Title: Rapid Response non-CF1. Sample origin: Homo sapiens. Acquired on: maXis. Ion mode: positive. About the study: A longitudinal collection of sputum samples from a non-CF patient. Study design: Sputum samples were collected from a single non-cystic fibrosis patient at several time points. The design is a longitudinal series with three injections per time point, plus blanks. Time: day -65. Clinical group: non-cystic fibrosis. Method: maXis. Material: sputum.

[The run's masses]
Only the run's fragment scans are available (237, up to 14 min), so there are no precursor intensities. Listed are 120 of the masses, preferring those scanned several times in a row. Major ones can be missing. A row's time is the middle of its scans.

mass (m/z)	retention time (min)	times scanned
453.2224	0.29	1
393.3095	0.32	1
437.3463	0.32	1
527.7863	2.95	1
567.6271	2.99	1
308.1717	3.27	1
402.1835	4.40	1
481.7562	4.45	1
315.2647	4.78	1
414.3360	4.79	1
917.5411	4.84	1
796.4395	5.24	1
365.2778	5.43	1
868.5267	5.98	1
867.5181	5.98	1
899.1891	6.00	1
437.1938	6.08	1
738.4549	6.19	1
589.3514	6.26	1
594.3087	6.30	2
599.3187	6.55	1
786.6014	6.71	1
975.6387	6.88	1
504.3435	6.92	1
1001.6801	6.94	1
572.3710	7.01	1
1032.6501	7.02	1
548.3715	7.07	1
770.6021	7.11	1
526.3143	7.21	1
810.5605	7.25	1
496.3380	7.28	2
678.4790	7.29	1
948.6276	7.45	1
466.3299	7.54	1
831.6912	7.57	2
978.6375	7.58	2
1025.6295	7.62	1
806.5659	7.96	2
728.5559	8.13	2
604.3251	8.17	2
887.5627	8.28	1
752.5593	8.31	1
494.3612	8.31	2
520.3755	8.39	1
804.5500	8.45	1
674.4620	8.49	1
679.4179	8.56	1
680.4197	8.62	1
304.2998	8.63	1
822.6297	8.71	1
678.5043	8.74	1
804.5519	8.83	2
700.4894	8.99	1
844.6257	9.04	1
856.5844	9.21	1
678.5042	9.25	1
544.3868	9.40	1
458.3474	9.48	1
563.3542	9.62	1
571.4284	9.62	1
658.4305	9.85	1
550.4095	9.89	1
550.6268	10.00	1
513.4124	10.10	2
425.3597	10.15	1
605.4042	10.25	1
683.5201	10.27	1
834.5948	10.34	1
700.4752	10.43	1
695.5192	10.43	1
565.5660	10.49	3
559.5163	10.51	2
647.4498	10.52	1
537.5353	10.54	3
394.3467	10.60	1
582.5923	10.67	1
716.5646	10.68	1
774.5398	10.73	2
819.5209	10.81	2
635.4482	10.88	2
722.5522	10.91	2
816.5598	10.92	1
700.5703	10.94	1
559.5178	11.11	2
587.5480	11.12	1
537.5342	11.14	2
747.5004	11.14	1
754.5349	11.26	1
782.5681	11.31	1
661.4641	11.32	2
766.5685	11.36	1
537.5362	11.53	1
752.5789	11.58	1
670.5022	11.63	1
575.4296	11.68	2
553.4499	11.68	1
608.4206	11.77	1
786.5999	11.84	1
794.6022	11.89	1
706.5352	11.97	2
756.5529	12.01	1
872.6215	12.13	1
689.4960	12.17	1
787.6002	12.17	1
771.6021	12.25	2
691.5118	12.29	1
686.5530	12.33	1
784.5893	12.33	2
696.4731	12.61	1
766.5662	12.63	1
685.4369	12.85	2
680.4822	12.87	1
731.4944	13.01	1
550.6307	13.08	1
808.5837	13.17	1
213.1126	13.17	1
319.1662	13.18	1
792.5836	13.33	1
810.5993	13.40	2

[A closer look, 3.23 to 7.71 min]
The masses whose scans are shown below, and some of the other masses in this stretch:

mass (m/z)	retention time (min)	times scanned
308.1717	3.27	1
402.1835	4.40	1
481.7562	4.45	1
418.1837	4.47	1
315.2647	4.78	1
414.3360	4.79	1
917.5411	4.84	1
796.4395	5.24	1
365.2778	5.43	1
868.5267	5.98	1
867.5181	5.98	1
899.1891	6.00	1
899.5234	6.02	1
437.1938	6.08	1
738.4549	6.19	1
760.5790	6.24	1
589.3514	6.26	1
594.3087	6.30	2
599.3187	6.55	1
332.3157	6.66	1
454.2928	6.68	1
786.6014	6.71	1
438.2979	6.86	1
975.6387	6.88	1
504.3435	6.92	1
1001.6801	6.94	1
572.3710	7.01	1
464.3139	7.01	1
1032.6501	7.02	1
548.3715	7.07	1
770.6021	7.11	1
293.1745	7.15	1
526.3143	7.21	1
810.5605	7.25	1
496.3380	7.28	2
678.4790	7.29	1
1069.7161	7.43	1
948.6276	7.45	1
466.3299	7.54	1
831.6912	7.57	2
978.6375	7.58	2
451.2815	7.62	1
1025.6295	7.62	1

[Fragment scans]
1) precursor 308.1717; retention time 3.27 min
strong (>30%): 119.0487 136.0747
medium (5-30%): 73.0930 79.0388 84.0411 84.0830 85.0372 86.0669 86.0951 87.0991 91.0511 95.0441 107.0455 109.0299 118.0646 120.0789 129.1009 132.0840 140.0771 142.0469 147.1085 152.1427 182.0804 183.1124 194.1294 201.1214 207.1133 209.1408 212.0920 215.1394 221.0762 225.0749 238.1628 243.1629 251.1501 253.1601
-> Ion formula probably C14H22N5O3+. This spectrum alone may not be enough to confirm it. Confidence 0.56.
Peak assignments:
251.1501 C12H19N4O2+ (C2H3NO lost)
215.1394 C10H19N2O3+ (C4H3N3 lost)
212.0920 C11H10N5+
209.1408 C12H19NO2+•
207.1133 C11H15N2O2+ (C3H7N3O lost)
194.1294 C10H16N3O+ (C4H6N2O2 lost)
183.1124 C9H15N2O2+ (C5H7N3O lost)
182.0804 C9H12NO3+ (C5H10N4 lost)
152.1427 C10H18N+ (C4H4N4O3 lost)
136.0747 C8H10NO+ (C6H12N4O2 lost)
119.0487 C8H7O+ (C6H15N5O2 lost)
118.0646 C8H8N+ (C6H14N4O3 lost)
107.0455 C2H7N2O3+
79.0388 C2H7O3+

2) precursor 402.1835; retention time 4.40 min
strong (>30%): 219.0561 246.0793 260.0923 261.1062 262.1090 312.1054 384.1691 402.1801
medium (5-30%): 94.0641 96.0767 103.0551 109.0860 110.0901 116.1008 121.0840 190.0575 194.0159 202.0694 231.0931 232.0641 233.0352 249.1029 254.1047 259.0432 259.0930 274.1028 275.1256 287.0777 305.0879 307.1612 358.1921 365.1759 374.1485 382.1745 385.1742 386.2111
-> Tentatively moxifloxacin, COc1c(N2CC3CCCNC3C2)c(F)cc2c(=O)c(C(=O)O)cn(C3CC3)c12 (C21H24FN3O4, [M+H]+). Confidence 0.61. Class: Quinolines and derivatives.
Peak assignments:
402.1801 C21H25FN3O4+ precursor
384.1691 C21H23FN3O3+ (H2O lost)
382.1745 C21H24N3O4+ (HF lost)
374.1485 C19H21FN3O4+ (C2H4 lost)
358.1921 C20H25FN3O2+ (CO2 lost)
312.1054 C21H13FN2+•
307.1612 C20H20FN2+ (CH5NO4 lost)
274.1028 C19H13FN+
262.1090 C17H14N2O+•
261.1062 C19H14F+
260.0923 C14H14NO4+ (C7H11FN2 lost)
246.0793 C13H11FN2O2+•
233.0352 C11H6FN2O3+ (C10H19NO lost)
232.0641 C12H9FN2O2+•
231.0931 C13H12FN2O+ (C8H13NO3 lost)
103.0551 C5H8FO+
94.0641 C6H8N+
Possible structures for C21H24FN3O4 [M+H]+ (probability):
moxifloxacin, COc1c(N2CC3CCCNC3C2)c(F)cc2c(=O)c(C(=O)O)cn(C3CC3)c12: 61%
COc1cc2c(=O)c(C(=O)O)cn(C3CC3)c2c(F)c1N1CC2CCCNC2C1: 6%
COc1c(N2CCC(C3(N)CC3)C2)ccc2c(=O)c(C(=O)O)cn(C3CC3F)c12: 3%
something else: 30%

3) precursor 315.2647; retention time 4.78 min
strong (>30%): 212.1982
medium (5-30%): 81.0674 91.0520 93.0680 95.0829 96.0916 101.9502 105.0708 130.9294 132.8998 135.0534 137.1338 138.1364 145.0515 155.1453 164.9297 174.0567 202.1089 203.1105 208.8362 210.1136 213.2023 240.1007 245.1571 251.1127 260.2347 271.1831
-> C17H35N2O3+; most likely C17H34N2O3 as [M+H]+. No structure assigned. Much of the strong signal is not assigned to this ion.

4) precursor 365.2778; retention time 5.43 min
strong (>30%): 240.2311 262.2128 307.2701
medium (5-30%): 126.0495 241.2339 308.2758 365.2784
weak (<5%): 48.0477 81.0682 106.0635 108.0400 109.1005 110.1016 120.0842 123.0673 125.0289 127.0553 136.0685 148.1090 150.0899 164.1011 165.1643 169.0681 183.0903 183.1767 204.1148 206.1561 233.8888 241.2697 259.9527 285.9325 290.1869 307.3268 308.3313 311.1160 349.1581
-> Lauramidopropyl betaine, CCCCCCCCCCCC(=O)NCCC[N+](C)(C)CC(=O)[O-] or a close isomer (C19H38N2O3, [M+Na]+). Confidence 0.92. Class: Carboxylic acids and derivatives.
Peak assignments:
365.2784 C19H38N2NaO3+ precursor
307.2701 C17H36N2NaO+ (C2H2O2 lost)
262.2128 C15H29NNaO+ (C4H9NO2 lost)
240.2311 C15H30NO+ (C4H8NNaO2 lost)

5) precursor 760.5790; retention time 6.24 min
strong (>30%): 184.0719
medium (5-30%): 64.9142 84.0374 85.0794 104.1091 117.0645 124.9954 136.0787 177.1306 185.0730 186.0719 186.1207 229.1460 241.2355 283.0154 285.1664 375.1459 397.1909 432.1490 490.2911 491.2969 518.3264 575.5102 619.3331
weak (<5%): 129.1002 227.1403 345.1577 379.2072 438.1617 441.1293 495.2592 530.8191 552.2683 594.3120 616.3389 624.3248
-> [M+H]+ of PC 34:1, C42H82NO8P. Confidence 1.00.
Peak assignments:
518.3264 C26H49NO7P+
490.2911 C24H45NO7P+
227.1403 C9H24O4P+

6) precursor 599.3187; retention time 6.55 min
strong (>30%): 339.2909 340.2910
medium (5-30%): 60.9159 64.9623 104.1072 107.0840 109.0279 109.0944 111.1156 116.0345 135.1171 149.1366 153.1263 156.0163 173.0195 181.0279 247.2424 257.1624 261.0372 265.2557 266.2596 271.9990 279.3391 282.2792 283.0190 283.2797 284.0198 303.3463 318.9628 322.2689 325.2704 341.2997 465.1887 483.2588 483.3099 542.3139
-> Tentatively the lipid LPI 18:1 (C27H51O12P, [M+H]+). This scan alone may not settle the call. Confidence 0.57.
Peak assignments:
483.3099 C23H48O8P+ (C4H4O4 lost)
483.2588 C25H39O9+
339.2909 C21H39O3+
261.0372 C6H14O9P+
247.2424 C18H31+
153.1263 C10H17O+
135.1171 C10H15+
109.0279 C6H5O2+

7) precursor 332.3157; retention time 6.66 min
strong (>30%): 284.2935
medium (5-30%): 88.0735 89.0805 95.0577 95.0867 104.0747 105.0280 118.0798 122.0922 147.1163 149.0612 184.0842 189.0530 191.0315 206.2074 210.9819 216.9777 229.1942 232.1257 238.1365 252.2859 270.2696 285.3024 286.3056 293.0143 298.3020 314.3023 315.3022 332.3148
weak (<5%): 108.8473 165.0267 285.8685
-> Ion formula probably C19H42NO3+.

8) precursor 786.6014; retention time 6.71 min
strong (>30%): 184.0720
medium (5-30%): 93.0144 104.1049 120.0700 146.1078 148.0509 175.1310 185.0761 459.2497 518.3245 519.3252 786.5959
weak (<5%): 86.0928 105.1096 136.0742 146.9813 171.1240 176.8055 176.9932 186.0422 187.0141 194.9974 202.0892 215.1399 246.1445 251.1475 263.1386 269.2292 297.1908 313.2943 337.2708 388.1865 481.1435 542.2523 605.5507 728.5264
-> The ion is C44H85NO8P+. Confidence 0.98. Class: Glycerophospholipids.
Peak assignments:
786.5959 C44H85NO8P+ precursor
605.5507 C39H73O4+ (C5H12NO4P lost)
518.3245 C26H49NO7P+
459.2497 C23H40O7P+
388.1865 C18H31NO6P+
187.0141 C7H8O4P+

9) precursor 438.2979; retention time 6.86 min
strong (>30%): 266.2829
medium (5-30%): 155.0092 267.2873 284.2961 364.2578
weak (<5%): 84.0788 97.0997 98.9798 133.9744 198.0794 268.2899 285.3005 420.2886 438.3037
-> C21H45NO6P+; most likely C21H44NO6P as [M+H]+. No structure assigned. Confidence 0.96. Class: Glycerophospholipids.
Peak assignments:
420.2886 C21H43NO5P+ (H2O lost)
284.2961 C18H38NO+ (C3H7O5P lost)
266.2829 C18H36N+ (C3H9O6P lost)
155.0092 C3H8O5P+

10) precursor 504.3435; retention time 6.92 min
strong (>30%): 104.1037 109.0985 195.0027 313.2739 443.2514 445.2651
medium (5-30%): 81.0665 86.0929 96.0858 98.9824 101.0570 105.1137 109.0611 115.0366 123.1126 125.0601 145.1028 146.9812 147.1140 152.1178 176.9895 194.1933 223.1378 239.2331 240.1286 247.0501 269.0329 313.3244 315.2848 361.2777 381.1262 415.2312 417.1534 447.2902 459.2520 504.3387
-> Tentatively the lipid LPC O-16:0 (C24H52NO6P, [M+Na]+).

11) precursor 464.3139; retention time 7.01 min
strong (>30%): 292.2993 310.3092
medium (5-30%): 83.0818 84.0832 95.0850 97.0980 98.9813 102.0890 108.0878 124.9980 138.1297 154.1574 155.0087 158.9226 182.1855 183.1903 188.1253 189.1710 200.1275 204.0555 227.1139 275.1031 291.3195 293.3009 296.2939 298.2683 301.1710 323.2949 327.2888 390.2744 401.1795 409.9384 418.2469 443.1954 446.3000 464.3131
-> Tentatively the lipid LPE O-18:2 (C23H46NO6P, [M+H]+). Confidence 0.58.
Peak assignments:
464.3131 C23H47NO6P+ precursor
446.3000 C23H45NO5P+ (H2O lost)
390.2744 C20H41NO4P+ (C3H6O2 lost)
327.2888 C20H39O3+ (C3H8NO3P lost)
323.2949 C21H39O2+ (C2H8NO4P lost)
310.3092 C20H40NO+ (C3H7O5P lost)
296.2939 C19H38NO+ (C4H9O5P lost)
292.2993 C20H38N+ (C3H9O6P lost)
200.1275 C10H18NO3+
95.0850 C7H11+

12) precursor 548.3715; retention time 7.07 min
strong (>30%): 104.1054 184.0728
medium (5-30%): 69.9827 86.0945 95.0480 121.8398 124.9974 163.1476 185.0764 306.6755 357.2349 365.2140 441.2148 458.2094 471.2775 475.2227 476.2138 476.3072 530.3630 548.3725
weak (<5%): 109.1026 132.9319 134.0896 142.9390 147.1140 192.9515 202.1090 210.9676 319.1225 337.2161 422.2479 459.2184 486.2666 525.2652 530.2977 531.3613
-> Tentatively the lipid LPC 20:2 (C28H54NO7P, [M+H]+). Confidence 0.65.
Peak assignments:
548.3725 C28H55NO7P+ precursor
163.1476 C12H19+
95.0480 C6H7O+

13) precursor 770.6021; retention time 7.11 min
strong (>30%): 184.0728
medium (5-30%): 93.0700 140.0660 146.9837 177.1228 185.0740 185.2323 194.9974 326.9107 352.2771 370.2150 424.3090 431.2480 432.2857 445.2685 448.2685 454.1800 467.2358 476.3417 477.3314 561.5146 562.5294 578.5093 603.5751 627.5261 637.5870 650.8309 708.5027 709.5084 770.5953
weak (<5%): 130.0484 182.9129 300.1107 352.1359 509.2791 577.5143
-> Tentatively the lipid PC O-36:3 (C44H85NO7P, [M]+). Confidence 0.65.
Peak assignments:
562.5294 C33H73NO3P+
477.3314 C25H50O6P+
445.2685 C23H42O6P+
432.2857 C22H43NO5P+
146.9837 C4H4O4P+
93.0700 C7H9+

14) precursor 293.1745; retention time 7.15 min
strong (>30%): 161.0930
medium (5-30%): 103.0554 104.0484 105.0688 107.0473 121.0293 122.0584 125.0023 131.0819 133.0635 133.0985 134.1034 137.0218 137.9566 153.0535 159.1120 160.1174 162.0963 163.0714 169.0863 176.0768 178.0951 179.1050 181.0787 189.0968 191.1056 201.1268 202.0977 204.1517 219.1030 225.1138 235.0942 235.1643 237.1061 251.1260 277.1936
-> Ion formula probably C17H25O4+. Much of the strong signal is not assigned to this ion.

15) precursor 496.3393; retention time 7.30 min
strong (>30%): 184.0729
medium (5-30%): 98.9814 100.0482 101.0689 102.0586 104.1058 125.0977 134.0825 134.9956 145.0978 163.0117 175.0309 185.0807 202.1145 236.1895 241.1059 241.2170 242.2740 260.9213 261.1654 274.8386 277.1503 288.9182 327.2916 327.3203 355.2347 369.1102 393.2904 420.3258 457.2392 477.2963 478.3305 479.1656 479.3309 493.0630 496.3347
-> Ion formula probably C24H51NO7P+.

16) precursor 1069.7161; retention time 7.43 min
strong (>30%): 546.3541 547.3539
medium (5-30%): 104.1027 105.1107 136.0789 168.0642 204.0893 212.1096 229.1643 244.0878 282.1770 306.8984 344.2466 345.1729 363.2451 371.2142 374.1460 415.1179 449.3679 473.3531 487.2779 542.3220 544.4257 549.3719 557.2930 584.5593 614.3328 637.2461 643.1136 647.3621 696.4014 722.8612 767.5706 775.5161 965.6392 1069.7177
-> The ion is C52H108N2NaO14P2+. Another ion of the same compound would help confirm this.

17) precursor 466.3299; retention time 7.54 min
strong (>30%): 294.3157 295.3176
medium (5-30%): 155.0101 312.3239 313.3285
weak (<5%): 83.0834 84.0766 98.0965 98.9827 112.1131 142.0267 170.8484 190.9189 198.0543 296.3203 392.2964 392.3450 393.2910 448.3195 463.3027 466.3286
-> C23H49NO6P+; most likely C23H48NO6P as [M+H]+. No structure assigned. Confidence 0.95. Class: Glycerophospholipids.
Peak assignments:
466.3286 C23H49NO6P+ precursor
312.3239 C20H42NO+ (C3H7O5P lost)
294.3157 C20H40N+ (C3H9O6P lost)
155.0101 C3H8O5P+
Possible structures for C23H48NO6P [M+H]+ (probability):
CCCCCCCCC=CCCCCCCCCNCCOP(=O)(O)OCC(O)CO (in silico): 9%
something else: 91%

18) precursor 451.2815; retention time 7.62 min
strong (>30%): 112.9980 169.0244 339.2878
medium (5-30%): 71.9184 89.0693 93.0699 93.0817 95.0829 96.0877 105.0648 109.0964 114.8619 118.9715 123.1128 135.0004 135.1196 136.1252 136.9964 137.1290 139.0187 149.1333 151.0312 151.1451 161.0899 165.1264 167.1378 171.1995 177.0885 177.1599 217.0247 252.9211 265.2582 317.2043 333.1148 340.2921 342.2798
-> C22H44O7P+; most likely C22H43O7P as [M+H]+. No structure assigned.

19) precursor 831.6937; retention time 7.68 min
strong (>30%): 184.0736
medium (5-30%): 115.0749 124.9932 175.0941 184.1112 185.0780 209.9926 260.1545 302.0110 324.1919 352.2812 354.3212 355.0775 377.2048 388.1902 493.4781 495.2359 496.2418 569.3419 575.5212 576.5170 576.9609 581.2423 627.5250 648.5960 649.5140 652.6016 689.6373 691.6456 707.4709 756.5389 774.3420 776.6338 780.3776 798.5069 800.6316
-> Tentatively the lipid SM 42:1;O3 (C47H95N2O7P, [M+H]+). Confidence 0.58.
Peak assignments:
691.6456 C40H88N2O4P+ (C7H8O3 lost)
652.6016 C44H78NO2+
649.5140 C36H74O7P+ (C11H22N2 lost)
627.5250 C36H72N2O4P+
324.1919 C14H31NO5P+
184.1112 C13H14N+
115.0749 C6H11O2+

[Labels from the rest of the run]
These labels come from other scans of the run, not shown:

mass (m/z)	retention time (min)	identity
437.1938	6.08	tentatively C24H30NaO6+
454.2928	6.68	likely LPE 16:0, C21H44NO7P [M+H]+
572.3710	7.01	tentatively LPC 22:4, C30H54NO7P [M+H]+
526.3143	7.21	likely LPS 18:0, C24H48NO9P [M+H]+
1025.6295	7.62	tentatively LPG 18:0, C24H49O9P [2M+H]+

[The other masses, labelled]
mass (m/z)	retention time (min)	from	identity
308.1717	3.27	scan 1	tentatively C14H22N5O3+
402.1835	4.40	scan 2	tentatively moxifloxacin, C21H24FN3O4 [M+H]+
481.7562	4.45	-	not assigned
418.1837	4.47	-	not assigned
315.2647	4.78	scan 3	probably C17H34N2O3 [M+H]+ (the spectrum may be mixed)
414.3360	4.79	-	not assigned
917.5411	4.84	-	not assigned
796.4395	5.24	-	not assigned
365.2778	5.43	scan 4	Lauramidopropyl betaine or an isomer, C19H38N2O3 [M+Na]+, usually a lab contaminant
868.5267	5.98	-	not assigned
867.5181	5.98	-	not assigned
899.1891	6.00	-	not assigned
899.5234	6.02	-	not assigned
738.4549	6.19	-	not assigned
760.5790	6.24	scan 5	PC 34:1, C42H82NO8P [M+H]+
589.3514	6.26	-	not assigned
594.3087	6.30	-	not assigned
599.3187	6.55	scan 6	tentatively LPI 18:1, C27H51O12P [M+H]+
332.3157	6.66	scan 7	tentatively C19H42NO3+
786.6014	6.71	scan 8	C44H85NO8P+
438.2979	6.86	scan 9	probably C21H44NO6P [M+H]+
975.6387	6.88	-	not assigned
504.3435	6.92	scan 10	tentatively LPC O-16:0, C24H52NO6P [M+Na]+
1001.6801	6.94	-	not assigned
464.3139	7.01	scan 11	tentatively LPE O-18:2, C23H46NO6P [M+H]+
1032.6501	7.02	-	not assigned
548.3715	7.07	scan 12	tentatively LPC 20:2, C28H54NO7P [M+H]+
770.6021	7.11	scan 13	tentatively PC O-36:3, C44H85NO7P [M]+
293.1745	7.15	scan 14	tentatively C17H25O4+ (the spectrum may be mixed)
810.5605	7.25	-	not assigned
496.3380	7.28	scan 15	tentatively C24H51NO7P+
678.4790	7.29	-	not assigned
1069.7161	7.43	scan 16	probably C52H108N2NaO14P2+
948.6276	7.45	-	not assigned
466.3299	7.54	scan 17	probably C23H48NO6P [M+H]+
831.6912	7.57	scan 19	tentatively SM 42:1;O3, C47H95N2O7P [M+H]+
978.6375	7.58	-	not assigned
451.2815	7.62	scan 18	probably C22H43O7P [M+H]+